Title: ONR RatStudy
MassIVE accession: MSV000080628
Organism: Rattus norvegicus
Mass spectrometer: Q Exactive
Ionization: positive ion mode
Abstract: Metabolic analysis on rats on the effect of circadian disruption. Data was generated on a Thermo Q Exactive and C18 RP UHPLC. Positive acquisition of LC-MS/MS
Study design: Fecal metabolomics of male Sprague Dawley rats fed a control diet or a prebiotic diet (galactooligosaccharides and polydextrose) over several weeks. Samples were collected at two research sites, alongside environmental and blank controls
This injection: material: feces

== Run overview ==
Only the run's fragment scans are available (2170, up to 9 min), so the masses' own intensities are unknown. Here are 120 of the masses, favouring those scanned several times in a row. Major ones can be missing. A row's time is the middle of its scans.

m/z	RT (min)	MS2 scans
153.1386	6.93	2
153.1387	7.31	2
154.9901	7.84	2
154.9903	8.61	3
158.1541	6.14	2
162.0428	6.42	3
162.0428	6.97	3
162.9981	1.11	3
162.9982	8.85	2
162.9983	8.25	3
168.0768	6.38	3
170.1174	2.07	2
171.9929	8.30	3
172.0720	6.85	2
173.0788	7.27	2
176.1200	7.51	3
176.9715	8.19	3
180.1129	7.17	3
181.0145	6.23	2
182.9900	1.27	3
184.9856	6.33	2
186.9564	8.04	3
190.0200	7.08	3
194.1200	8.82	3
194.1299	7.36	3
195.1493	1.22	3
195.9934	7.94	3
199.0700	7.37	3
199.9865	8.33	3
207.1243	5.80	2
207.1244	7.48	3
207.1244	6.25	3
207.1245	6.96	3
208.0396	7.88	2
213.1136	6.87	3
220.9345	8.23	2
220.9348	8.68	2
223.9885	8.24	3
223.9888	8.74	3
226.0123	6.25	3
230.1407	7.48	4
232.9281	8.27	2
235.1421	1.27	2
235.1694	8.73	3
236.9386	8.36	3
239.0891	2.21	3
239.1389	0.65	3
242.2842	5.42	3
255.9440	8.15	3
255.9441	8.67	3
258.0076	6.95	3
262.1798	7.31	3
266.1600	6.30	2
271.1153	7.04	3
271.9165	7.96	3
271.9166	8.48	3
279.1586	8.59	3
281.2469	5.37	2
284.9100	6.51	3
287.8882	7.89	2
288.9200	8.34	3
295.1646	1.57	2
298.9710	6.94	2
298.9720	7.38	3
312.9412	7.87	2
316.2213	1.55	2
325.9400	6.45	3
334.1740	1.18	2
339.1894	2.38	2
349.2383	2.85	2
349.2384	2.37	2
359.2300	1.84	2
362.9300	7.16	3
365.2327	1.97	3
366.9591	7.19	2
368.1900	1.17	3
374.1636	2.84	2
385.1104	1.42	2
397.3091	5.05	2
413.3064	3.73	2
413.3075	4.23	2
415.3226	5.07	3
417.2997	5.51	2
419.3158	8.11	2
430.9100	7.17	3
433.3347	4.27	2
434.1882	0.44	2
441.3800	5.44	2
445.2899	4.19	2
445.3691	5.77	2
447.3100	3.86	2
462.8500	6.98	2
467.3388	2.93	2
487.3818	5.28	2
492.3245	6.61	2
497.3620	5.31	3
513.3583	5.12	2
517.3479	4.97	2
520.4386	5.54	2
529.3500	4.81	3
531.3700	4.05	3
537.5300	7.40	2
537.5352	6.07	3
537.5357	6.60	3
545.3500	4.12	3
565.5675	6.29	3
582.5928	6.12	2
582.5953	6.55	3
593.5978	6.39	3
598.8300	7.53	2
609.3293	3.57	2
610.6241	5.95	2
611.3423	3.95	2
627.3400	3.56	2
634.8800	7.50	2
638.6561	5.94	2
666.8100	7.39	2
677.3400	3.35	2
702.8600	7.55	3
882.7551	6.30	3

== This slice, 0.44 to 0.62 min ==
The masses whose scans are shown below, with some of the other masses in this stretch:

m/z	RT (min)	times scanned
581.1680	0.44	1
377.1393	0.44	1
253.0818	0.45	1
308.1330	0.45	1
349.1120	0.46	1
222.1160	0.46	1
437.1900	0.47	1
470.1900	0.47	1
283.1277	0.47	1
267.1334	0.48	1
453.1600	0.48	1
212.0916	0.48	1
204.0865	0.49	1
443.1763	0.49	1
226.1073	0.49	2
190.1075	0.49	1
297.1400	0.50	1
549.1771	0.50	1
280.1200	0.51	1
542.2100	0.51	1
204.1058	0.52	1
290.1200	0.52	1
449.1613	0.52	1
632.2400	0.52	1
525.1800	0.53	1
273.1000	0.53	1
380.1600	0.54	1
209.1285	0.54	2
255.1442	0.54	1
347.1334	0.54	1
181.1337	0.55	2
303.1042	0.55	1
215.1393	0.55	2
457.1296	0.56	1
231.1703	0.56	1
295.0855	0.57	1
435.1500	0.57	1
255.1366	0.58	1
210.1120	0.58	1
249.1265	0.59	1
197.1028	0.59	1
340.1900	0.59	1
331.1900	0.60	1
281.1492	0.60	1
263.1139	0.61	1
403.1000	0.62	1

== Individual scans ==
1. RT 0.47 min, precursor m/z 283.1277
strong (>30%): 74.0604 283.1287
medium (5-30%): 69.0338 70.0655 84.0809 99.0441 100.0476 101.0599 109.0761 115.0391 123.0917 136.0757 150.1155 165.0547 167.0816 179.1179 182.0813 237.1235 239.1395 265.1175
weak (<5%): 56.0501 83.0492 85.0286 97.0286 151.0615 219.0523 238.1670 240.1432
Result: [M+H]+ of C13H18N2O5; probably Thr-Tyr, CC(O)C(N)C(=O)NC(Cc1ccc(O)cc1)C(=O)O or a near isomer. Confidence 0.72.
Peak formulas, by exact mass:
- 56.0501: C3H6N+
- 69.0338: C4H5O+
- 70.0655: C4H8N+
- 74.0604: C3H8NO+
- 83.0492: C5H7O+
- 84.0809: C5H10N+ (loss of C8H9NO5)
- 85.0286: C4H5O2+ (loss of C9H14N2O3)
- 97.0286: C5H5O2+ (loss of C8H14N2O3)
- 99.0441: C5H7O2+ (loss of C8H12N2O3)
- 101.0599: C5H9O2+ (loss of C8H10N2O3)
- 109.0761: C6H9N2+ (loss of C7H10O5)
- 115.0391: C5H7O3+ (loss of C8H12N2O2)
- 123.0917: C7H11N2+ (loss of C6H8O5)
- 136.0757: C8H10NO+ (loss of C5H9NO4)
- 150.1155: C9H14N2+•
- 165.0547: C9H9O3+ (loss of C4H10N2O2)
- 167.0816: C8H11N2O2+ (loss of C5H8O3)
- 179.1179: C10H15N2O+ (loss of C3H4O4)
- 182.0813: C9H12NO3+ (loss of C4H7NO2)
- 237.1235: C12H17N2O3+ (loss of CH2O2)
- 239.1395: C12H19N2O3+ (loss of CO2)
- 265.1175: C13H17N2O4+ (loss of H2O)
- 283.1287: precursor

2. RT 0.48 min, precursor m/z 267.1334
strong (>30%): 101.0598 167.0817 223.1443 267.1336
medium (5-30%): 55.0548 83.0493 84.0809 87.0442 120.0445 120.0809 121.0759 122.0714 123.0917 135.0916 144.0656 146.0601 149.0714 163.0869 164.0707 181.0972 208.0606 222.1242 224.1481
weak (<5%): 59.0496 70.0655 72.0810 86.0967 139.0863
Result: Tentative composition C13H19N2O4+. This ion alone may not settle the call. Confidence 0.84.
Peak formulas, by exact mass:
- 55.0548: C4H7+
- 59.0496: C3H7O+
- 70.0655: C4H8N+ (loss of C9H11NO4)
- 72.0810: C4H10N+ (loss of C9H9NO4)
- 83.0493: C5H7O+ (loss of C8H12N2O3)
- 84.0809: C5H10N+ (loss of C8H9NO4)
- 86.0967: C5H12N+ (loss of C8H7NO4)
- 87.0442: C4H7O2+ (loss of C9H12N2O2)
- 101.0598: C5H9O2+ (loss of C8H10N2O2)
- 120.0445: C7H6NO+ (loss of C6H13NO3)
- 120.0809: C8H10N+ (loss of C5H9NO4)
- 121.0759: C7H9N2+ (loss of C6H10O4)
- 123.0917: C7H11N2+ (loss of C6H8O4)
- 135.0916: C8H11N2+ (loss of C5H8O4)
- 139.0863: C7H11N2O+ (loss of C6H8O3)
- 144.0656: C6H10NO3+ (loss of C7H9NO)
- 146.0601: C9H8NO+ (loss of C4H11NO3)
- 149.0714: C8H9N2O+ (loss of C5H10O3)
- 163.0869: C9H11N2O+ (loss of C4H8O3)
- 164.0707: C9H10NO2+ (loss of C4H9NO2)
- 167.0817: C8H11N2O2+ (loss of C5H8O2)
- 181.0972: C9H13N2O2+ (loss of C4H6O2)
- 208.0606: C10H10NO4+ (loss of C3H9N)
- 223.1443: C12H19N2O2+ (loss of CO2)
- 267.1336: precursor

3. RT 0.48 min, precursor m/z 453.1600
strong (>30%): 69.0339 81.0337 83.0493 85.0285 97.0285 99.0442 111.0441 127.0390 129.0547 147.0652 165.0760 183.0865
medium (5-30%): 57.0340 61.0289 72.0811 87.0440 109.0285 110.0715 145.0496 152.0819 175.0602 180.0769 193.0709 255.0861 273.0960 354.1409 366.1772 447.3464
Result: Ion formula C18H29O13+; adduct and structure open. Confidence 0.92.
Peak formulas, by exact mass:
- 57.0340: C3H5O+
- 61.0289: C2H5O2+
- 69.0339: C4H5O+
- 81.0337: C5H5O+
- 83.0493: C5H7O+
- 85.0285: C4H5O2+
- 87.0440: C4H7O2+
- 97.0285: C5H5O2+
- 99.0442: C5H7O2+
- 109.0285: C6H5O2+
- 111.0441: C6H7O2+
- 127.0390: C6H7O3+
- 129.0547: C6H9O3+
- 145.0496: C6H9O4+
- 147.0652: C6H11O4+
- 165.0760: C6H13O5+
- 175.0602: C7H11O5+
- 183.0865: C6H15O6+
- 193.0709: C7H13O6+
- 255.0861: C12H15O6+ (loss of C6H14O7)
- 273.0960: C12H17O7+ (loss of C6H12O6)

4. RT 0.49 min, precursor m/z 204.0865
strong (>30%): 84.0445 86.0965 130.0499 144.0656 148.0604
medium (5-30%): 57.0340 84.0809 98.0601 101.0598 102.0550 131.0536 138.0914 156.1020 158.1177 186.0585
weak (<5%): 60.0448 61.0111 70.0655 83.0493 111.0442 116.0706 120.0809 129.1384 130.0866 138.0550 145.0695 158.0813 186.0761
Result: [M+H]+ of C8H13NO5; a weak lead is 2-(propanoylamino)pentanedioic acid, CCC(=O)NC(CCC(=O)O)C(=O)O or something close to it. Confidence 0.57.
Possible structures for C8H13NO5 [M+H]+ (probability):
- 2-(propanoylamino)pentanedioic acid, CCC(=O)NC(CCC(=O)O)C(=O)O (0.41)
- other (0.59)
Peak formulas, by exact mass:
- 57.0340: C3H5O+ (loss of C5H9NO4)
- 70.0655: C4H8N+ (loss of C4H6O5)
- 84.0445: C4H6NO+ (loss of C4H8O4)
- 84.0809: C5H10N+ (loss of C3H4O5)
- 86.0965: C5H12N+ (loss of C3H2O5)
- 98.0601: C5H8NO+ (loss of C3H6O4)
- 101.0598: C5H9O2+ (loss of C3H5NO3)
- 102.0550: C4H8NO2+ (loss of C4H6O3)
- 116.0706: C5H10NO2+ (loss of C3H4O3)
- 130.0499: C5H8NO3+ (loss of C3H6O2)
- 144.0656: C6H10NO3+ (loss of C2H4O2)
- 148.0604: C5H10NO4+ (loss of C3H4O)
- 158.0813: C7H12NO3+ (loss of CH2O2)
- 186.0761: C8H12NO4+ (loss of H2O)

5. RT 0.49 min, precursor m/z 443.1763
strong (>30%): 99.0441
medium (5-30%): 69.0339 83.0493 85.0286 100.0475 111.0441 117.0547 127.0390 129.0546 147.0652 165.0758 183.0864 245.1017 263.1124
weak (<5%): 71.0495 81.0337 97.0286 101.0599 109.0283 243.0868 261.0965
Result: Likely formula C18H26N4O9 ([M+H]+, ion C18H27N4O9+). A better scan would help confirm this. Confidence 0.82.
Possible structures for C18H26N4O9 [M+H]+ (probability):
- NC(CO)C(=O)NC(CO)C(=O)NC(CO)C(=O)NC(Cc1ccc(O)cc1)C(=O)O (in silico) (0.17)
- other (0.83)
Peak formulas, by exact mass:
- 69.0339: C4H5O+
- 71.0495: C4H7O+
- 83.0493: C5H7O+
- 85.0286: C4H5O2+
- 99.0441: C5H7O2+
- 111.0441: C6H7O2+
- 117.0547: C5H9O3+
- 127.0390: C6H7O3+
- 129.0546: C6H9O3+
- 147.0652: C6H11O4+
- 165.0758: C6H13O5+
- 183.0864: C6H15O6+
- 245.1017: C11H17O6+ (loss of C7H10N4O3)
- 261.0965: C11H17O7+ (loss of C7H10N4O2)

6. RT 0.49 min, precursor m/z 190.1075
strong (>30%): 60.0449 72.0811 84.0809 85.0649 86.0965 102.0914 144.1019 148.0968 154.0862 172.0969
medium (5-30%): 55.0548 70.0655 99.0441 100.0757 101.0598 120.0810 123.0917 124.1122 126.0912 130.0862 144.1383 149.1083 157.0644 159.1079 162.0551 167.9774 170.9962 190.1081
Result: Ion formula C8H16NO4+; adduct and structure open. Confidence 0.98. Class: Carboxylic acids and derivatives. A better scan would help confirm this.
Peak formulas, by exact mass:
- 55.0548: C4H7+ (loss of C4H9NO4)
- 60.0449: C2H6NO+ (loss of C6H10O3)
- 70.0655: C4H8N+ (loss of C4H8O4)
- 72.0811: C4H10N+ (loss of C4H6O4)
- 84.0809: C5H10N+ (loss of C3H6O4)
- 85.0649: C5H9O+ (loss of C3H7NO3)
- 86.0965: C5H12N+ (loss of C3H4O4)
- 99.0441: C5H7O2+ (loss of C3H9NO2)
- 100.0757: C5H10NO+ (loss of C3H6O3)
- 101.0598: C5H9O2+ (loss of C3H7NO2)
- 102.0914: C5H12NO+ (loss of C3H4O3)
- 126.0912: C7H12NO+ (loss of CH2O2 + H2O)
- 130.0862: C6H12NO2+ (loss of C2H4O2)
- 144.1019: C7H14NO2+ (loss of CH2O2)
- 148.0968: C6H14NO3+ (loss of C2H2O)
- 154.0862: C8H12NO2+ (loss of 2 H2O)
- 172.0969: C8H14NO3+ (loss of H2O)
- 190.1081: precursor

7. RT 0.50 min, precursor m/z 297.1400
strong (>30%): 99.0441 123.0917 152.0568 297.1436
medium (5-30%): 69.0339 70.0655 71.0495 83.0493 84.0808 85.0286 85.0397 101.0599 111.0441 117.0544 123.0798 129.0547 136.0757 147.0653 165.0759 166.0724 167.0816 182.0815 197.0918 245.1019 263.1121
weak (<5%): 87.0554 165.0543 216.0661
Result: Fragments with one fitting formula: 117.0544 C5H9O3+, 85.0397 C3H5N2O+, 85.0286 C4H5O2+, 84.0808 C5H10N+, 71.0495 C4H7O+, 70.0655 C4H8N+, 69.0339 C4H5O+.

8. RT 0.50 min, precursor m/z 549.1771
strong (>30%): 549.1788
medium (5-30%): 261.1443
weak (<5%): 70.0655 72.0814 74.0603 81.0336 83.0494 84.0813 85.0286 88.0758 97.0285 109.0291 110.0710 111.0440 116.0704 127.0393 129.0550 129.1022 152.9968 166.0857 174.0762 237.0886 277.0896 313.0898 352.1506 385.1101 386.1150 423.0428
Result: Fragments with one fitting formula: 129.0550 C6H9O3+, 127.0393 C6H7O3+, 116.0704 C5H10NO2+, 110.0710 C5H8N3+, 109.0291 C6H5O2+, 88.0758 C4H10NO+, 85.0286 C4H5O2+, 84.0813 C5H10N+, 74.0603 C3H8NO+, 72.0814 C4H10N+, 70.0655 C4H8N+. Possible markers: 84.0813 (lysine or pipecolate immonium), 70.0655 (proline immonium).

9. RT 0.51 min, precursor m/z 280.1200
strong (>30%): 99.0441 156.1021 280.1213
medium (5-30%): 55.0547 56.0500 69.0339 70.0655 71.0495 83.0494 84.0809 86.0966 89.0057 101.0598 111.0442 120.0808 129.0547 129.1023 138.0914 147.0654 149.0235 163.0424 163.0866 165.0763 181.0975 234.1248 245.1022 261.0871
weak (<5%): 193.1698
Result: Tentative formulas, best first: C11H22NO5S+, score 0.69. Top candidate: [M+H]+ of C11H21NO5S. If C11H22NO5S+: assigned ions: 165.0763 C6H13O5+, 163.0424 C6H11O3S+, 156.1021 C8H14NO2+, 149.0235 C8H5O3+, 147.0654 C6H11O4+, 138.0914 C8H12NO+, 129.0547 C6H9O3+, 120.0808 C8H10N+, 111.0442 C6H7O2+, 101.0598 C5H9O2+, 99.0441 C5H7O2+, 89.0057 C3H5OS+, 86.0966 C5H12N+, 84.0809 C5H10N+, 83.0494 C5H7O+, 71.0495 C4H7O+, 70.0655 C4H8N+, 69.0339 C4H5O+, 56.0500 C3H6N+, 55.0547 C4H7+.

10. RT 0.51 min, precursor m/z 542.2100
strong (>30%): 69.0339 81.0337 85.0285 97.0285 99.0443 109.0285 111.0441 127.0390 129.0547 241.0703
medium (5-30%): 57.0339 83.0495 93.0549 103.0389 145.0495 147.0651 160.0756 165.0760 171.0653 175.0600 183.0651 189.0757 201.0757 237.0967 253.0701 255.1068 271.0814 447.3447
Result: Fragments with one fitting formula: 103.0389 C4H7O3+, 93.0549 C3H9O3+, 85.0285 C4H5O2+, 83.0495 C5H7O+, 69.0339 C4H5O+, 57.0339 C3H5O+.

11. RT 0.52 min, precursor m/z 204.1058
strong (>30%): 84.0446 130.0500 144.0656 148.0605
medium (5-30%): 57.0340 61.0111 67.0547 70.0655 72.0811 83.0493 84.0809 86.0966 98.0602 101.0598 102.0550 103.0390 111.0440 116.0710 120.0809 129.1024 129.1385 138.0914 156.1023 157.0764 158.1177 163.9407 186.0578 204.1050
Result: Ion formula C9H18NO2S+; adduct and structure open. This ion alone may not settle the call. Confidence 0.90.
Peak formulas, by exact mass:
- 57.0340: C3H5O+ (loss of C6H13NOS)
- 61.0111: C2H5S+ (loss of C7H13NO2)
- 67.0547: C5H7+ (loss of C4H11NO2S)
- 70.0655: C4H8N+ (loss of C5H10O2S)
- 72.0811: C4H10N+ (loss of C5H8O2S)
- 83.0493: C5H7O+ (loss of C4H11NOS)
- 84.0446: C4H6NO+ (loss of C5H12OS)
- 84.0809: C5H10N+ (loss of C4H8O2S)
- 86.0966: C5H12N+ (loss of C4H6O2S)
- 98.0602: C5H8NO+ (loss of C4H10OS)
- 101.0598: C5H9O2+ (loss of C4H9NS)
- 102.0550: C4H8NO2+ (loss of C5H10S)
- 111.0440: C6H7O2+
- 116.0710: C5H10NO2+ (loss of C4H8S)
- 120.0809: C8H10N+
- 138.0914: C8H12NO+
- 156.1023: C8H14NO2+ (loss of CH4S)
- 158.1177: C8H16NO2+ (loss of CH2S)
- 204.1050: precursor

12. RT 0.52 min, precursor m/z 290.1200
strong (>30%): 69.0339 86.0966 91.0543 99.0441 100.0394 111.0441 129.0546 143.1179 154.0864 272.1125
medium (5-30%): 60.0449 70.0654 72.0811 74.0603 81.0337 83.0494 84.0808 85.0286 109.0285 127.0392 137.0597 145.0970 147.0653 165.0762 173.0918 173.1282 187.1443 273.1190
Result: Fragments with one fitting formula: 100.0394 C4H6NO2+, 91.0543 C7H7+, 86.0966 C5H12N+, 85.0286 C4H5O2+, 84.0808 C5H10N+, 74.0603 C3H8NO+, 72.0811 C4H10N+, 70.0654 C4H8N+, 69.0339 C4H5O+, 60.0449 C2H6NO+. Possible markers: 91.0543 (benzyl or tropylium), 86.0966 (leucine or isoleucine immonium), 84.0808 (lysine or pipecolate immonium).

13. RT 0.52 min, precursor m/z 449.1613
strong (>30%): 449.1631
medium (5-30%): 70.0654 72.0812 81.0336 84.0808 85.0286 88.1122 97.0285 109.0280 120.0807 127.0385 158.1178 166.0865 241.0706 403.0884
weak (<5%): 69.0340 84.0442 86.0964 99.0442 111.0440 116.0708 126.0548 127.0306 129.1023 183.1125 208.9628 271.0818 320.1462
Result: Fragments with one fitting formula: 120.0807 C8H10N+, 116.0708 C5H10NO2+, 88.1122 C5H14N+, 86.0964 C5H12N+, 85.0286 C4H5O2+, 84.0808 C5H10N+, 84.0442 C4H6NO+, 72.0812 C4H10N+, 70.0654 C4H8N+, 69.0340 C4H5O+. Possible markers: 120.0807 (phenylalanine immonium), 86.0964 (leucine or isoleucine immonium), 84.0808 (lysine or pipecolate immonium).

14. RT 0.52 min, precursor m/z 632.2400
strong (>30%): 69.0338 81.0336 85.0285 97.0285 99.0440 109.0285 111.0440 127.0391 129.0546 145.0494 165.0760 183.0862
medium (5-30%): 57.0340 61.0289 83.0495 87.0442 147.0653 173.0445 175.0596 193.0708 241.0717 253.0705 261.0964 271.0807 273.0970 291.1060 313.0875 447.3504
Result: Likely formula C24H38O18 ([M+NH4]+, ion C24H42NO18+). Confidence 0.92.
Peak formulas, by exact mass:
- 57.0340: C3H5O+
- 61.0289: C2H5O2+
- 69.0338: C4H5O+
- 81.0336: C5H5O+
- 83.0495: C5H7O+
- 85.0285: C4H5O2+
- 87.0442: C4H7O2+
- 97.0285: C5H5O2+
- 99.0440: C5H7O2+
- 109.0285: C6H5O2+
- 111.0440: C6H7O2+
- 127.0391: C6H7O3+
- 129.0546: C6H9O3+
- 145.0494: C6H9O4+
- 147.0653: C6H11O4+
- 165.0760: C6H13O5+
- 173.0445: C7H9O5+
- 175.0596: C7H11O5+
- 183.0862: C6H15O6+
- 193.0708: C7H13O6+
- 241.0717: C11H13O6+
- 253.0705: C12H13O6+
- 261.0964: C11H17O7+
- 271.0807: C12H15O7+
- 273.0970: C12H17O7+
- 291.1060: C12H19O8+
- 313.0875: C21H13O3+

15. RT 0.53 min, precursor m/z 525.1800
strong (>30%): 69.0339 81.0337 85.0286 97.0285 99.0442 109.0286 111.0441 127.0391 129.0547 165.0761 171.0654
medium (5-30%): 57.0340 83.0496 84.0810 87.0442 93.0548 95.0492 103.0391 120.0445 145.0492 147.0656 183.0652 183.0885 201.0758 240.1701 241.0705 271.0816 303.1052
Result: Mass differences fit C12H20O10 to 201.0758. Fragments with one fitting formula: 103.0391 C4H7O3+, 93.0548 C3H9O3+, 87.0442 C4H7O2+, 85.0286 C4H5O2+, 84.0810 C5H10N+, 83.0496 C5H7O+, 69.0339 C4H5O+, 57.0340 C3H5O+. Possible markers: 84.0810 (lysine or pipecolate immonium). Tentative formulas, best first: C32H26N2NaO4+, score 0.22; C26H29N4O6S+, score 0.14.

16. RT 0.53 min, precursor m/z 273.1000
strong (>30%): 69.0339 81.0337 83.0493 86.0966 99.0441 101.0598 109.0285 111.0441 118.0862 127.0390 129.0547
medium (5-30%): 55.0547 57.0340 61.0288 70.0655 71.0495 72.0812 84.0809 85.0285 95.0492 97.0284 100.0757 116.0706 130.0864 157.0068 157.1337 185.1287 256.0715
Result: Tentative formulas, best first: C11H18N2O4P+, score 0.84. Top candidate: [M+H]+ of C11H17N2O4P. If C11H18N2O4P+: fragments: 157.1337 C8H17N2O+, 100.0757 C5H10NO+, 95.0492 C6H7O+, 86.0966 C5H12N+, 84.0809 C5H10N+, 83.0493 C5H7O+, 81.0337 C5H5O+, 72.0812 C4H10N+, 71.0495 C4H7O+, 70.0655 C4H8N+, 69.0339 C4H5O+, 57.0340 C3H5O+, 55.0547 C4H7+.

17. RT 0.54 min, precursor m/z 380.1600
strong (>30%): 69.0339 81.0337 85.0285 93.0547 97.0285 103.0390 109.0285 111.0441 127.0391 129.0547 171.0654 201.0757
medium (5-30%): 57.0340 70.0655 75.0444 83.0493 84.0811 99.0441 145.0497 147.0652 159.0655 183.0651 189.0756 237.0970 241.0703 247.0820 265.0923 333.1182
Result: Fragments with one fitting formula: 103.0390 C4H7O3+, 93.0547 C3H9O3+, 85.0285 C4H5O2+, 84.0811 C5H10N+, 75.0444 C3H7O2+, 70.0655 C4H8N+, 69.0339 C4H5O+, 57.0340 C3H5O+.

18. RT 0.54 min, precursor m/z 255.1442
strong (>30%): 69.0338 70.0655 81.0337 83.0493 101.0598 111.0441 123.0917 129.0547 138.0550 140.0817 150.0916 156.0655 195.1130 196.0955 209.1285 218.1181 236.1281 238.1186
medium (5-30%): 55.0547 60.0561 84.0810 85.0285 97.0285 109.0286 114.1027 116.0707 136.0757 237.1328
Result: Ion formula C11H19N4O3+; adduct and structure open. A better scan would help confirm this. Confidence 0.91.
Peak formulas, by exact mass:
- 55.0547: C4H7+
- 69.0338: C4H5O+ (loss of C7H14N4O2)
- 70.0655: C4H8N+ (loss of C7H11N3O3)
- 81.0337: C5H5O+ (loss of C6H14N4O2)
- 83.0493: C5H7O+ (loss of C6H12N4O2)
- 84.0810: C5H10N+ (loss of C6H9N3O3)
- 85.0285: C4H5O2+ (loss of C7H14N4O)
- 97.0285: C5H5O2+ (loss of C6H14N4O)
- 101.0598: C5H9O2+ (loss of C6H10N4O)
- 109.0286: C6H5O2+ (loss of C5H14N4O)
- 111.0441: C6H7O2+ (loss of C5H12N4O)
- 114.1027: C5H12N3+ (loss of C6H7NO3)
- 116.0707: C5H10NO2+ (loss of C6H9N3O)
- 123.0917: C7H11N2+ (loss of C4H8N2O3)
- 129.0547: C6H9O3+ (loss of C5H10N4)
- 136.0757: C8H10NO+ (loss of C3H9N3O2)
- 138.0550: C7H8NO2+ (loss of C4H11N3O)
- 140.0817: C6H10N3O+ (loss of C5H9NO2)
- 150.0916: C9H12NO+ (loss of C2H7N3O2)
- 156.0655: C7H10NO3+ (loss of C4H9N3)
- 195.1130: C10H15N2O2+ (loss of CH4N2O)
- 196.0955: C8H12N4O2+•
- 236.1281: C11H16N4O2+•
- 238.1186: C11H16N3O3+ (loss of NH3)

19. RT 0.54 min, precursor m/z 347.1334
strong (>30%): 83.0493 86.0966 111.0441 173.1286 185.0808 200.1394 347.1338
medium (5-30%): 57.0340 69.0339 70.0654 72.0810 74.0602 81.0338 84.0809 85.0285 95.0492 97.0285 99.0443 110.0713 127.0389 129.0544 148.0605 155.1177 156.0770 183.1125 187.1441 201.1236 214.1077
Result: Mass differences fit C6H10O5 to 185.0808. Fragments with one fitting formula: 86.0966 C5H12N+, 85.0285 C4H5O2+, 84.0809 C5H10N+, 81.0338 C5H5O+, 74.0602 C3H8NO+, 72.0810 C4H10N+, 70.0654 C4H8N+, 69.0339 C4H5O+, 57.0340 C3H5O+. Possible markers: 86.0966 (leucine or isoleucine immonium), 84.0809 (lysine or pipecolate immonium).

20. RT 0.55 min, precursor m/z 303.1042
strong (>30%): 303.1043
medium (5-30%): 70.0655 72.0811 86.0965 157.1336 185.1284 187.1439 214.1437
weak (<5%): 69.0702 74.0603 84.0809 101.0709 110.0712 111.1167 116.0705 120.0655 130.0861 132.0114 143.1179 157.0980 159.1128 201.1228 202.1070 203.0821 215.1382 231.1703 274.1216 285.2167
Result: Fragments with one fitting formula: 101.0709 C4H9N2O+, 86.0965 C5H12N+, 84.0809 C5H10N+, 74.0603 C3H8NO+, 72.0811 C4H10N+, 70.0655 C4H8N+, 69.0702 C5H9+. Possible markers: 86.0965 (leucine or isoleucine immonium), 84.0809 (lysine or pipecolate immonium), 70.0655 (proline immonium).

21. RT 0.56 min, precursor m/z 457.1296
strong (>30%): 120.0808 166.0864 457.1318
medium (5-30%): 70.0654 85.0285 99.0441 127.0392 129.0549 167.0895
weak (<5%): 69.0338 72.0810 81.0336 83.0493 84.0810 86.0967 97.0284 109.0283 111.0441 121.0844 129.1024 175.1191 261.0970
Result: Fragments with one fitting formula: 120.0808 C8H10N+, 85.0285 C4H5O2+, 84.0810 C5H10N+, 70.0654 C4H8N+, 69.0338 C4H5O+. Possible markers: 120.0808 (phenylalanine immonium).

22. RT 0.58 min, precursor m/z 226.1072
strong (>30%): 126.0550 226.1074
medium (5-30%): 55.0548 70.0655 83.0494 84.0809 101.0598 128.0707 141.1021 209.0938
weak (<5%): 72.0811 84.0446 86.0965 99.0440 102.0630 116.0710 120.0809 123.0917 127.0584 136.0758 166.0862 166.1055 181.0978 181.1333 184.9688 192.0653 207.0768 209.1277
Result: Likely formula C11H15NO4 ([M+H]+, ion C11H16NO4+). Confidence 0.85.
Possible structures for C11H15NO4 [M+H]+ (probability):
- 5-(3-hydroxy-2-methyl-4-oxo-1-pyridinyl)pentanoic acid, Cc1c(O)c(=O)ccn1CCCCC(=O)O (0.09)
- Cc1cc(O)cc(=O)n1CCCCC(=O)O (in silico) (0.05)
- other (0.86)
Peak formulas, by exact mass:
- 55.0548: C4H7+ (loss of C7H9NO4)
- 70.0655: C4H8N+ (loss of C7H8O4)
- 72.0811: C4H10N+ (loss of C7H6O4)
- 83.0494: C5H7O+ (loss of C6H9NO3)
- 84.0446: C4H6NO+ (loss of C7H10O3)
- 84.0809: C5H10N+ (loss of C6H6O4)
- 86.0965: C5H12N+ (loss of C6H4O4)
- 99.0440: C5H7O2+ (loss of C6H9NO2)
- 101.0598: C5H9O2+ (loss of C6H7NO2)
- 116.0710: C5H10NO2+ (loss of C6H6O2)
- 120.0809: C8H10N+ (loss of C3H6O4)
- 126.0550: C6H8NO2+ (loss of C5H8O2)
- 128.0707: C6H10NO2+ (loss of C5H6O2)
- 136.0758: C8H10NO+ (loss of C3H6O3)
- 166.0862: C9H12NO2+ (loss of C2H4O2)
- 192.0653: C10H10NO3+
- 226.1074: precursor

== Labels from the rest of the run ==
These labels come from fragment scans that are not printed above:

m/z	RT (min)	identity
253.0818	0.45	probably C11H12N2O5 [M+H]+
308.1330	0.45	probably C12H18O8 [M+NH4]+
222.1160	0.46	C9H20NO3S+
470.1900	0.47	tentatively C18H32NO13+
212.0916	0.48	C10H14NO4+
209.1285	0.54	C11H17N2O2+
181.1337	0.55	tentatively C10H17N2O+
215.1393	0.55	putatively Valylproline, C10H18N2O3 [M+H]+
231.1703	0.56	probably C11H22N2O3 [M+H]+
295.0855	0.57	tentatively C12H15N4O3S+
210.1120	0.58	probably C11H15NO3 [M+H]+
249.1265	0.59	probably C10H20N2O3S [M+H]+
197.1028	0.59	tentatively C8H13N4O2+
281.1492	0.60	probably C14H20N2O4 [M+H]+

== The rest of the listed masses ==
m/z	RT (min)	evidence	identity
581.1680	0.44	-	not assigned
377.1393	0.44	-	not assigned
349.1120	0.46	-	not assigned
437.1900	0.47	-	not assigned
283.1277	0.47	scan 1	likely Thr-Tyr or an isomer, C13H18N2O5 [M+H]+
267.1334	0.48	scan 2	tentatively C13H19N2O4+
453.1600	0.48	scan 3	C18H29O13+
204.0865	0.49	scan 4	tentatively 2-(propanoylamino)pentanedioic acid or an isomer, C8H13NO5 [M+H]+
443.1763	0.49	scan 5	probably C18H26N4O9 [M+H]+
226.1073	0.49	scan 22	probably C11H15NO4 [M+H]+
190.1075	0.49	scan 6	probably C8H16NO4+
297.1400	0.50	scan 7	not assigned
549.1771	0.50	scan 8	not assigned
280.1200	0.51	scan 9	not assigned
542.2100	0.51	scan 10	not assigned
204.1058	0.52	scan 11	probably C9H18NO2S+
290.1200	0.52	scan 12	not assigned
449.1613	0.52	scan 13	not assigned
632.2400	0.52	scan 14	probably C24H38O18 [M+NH4]+
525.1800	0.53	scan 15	not assigned
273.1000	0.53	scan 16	not assigned
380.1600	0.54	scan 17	not assigned
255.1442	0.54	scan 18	probably C11H19N4O3+
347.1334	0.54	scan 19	not assigned
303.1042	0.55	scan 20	not assigned
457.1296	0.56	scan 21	not assigned
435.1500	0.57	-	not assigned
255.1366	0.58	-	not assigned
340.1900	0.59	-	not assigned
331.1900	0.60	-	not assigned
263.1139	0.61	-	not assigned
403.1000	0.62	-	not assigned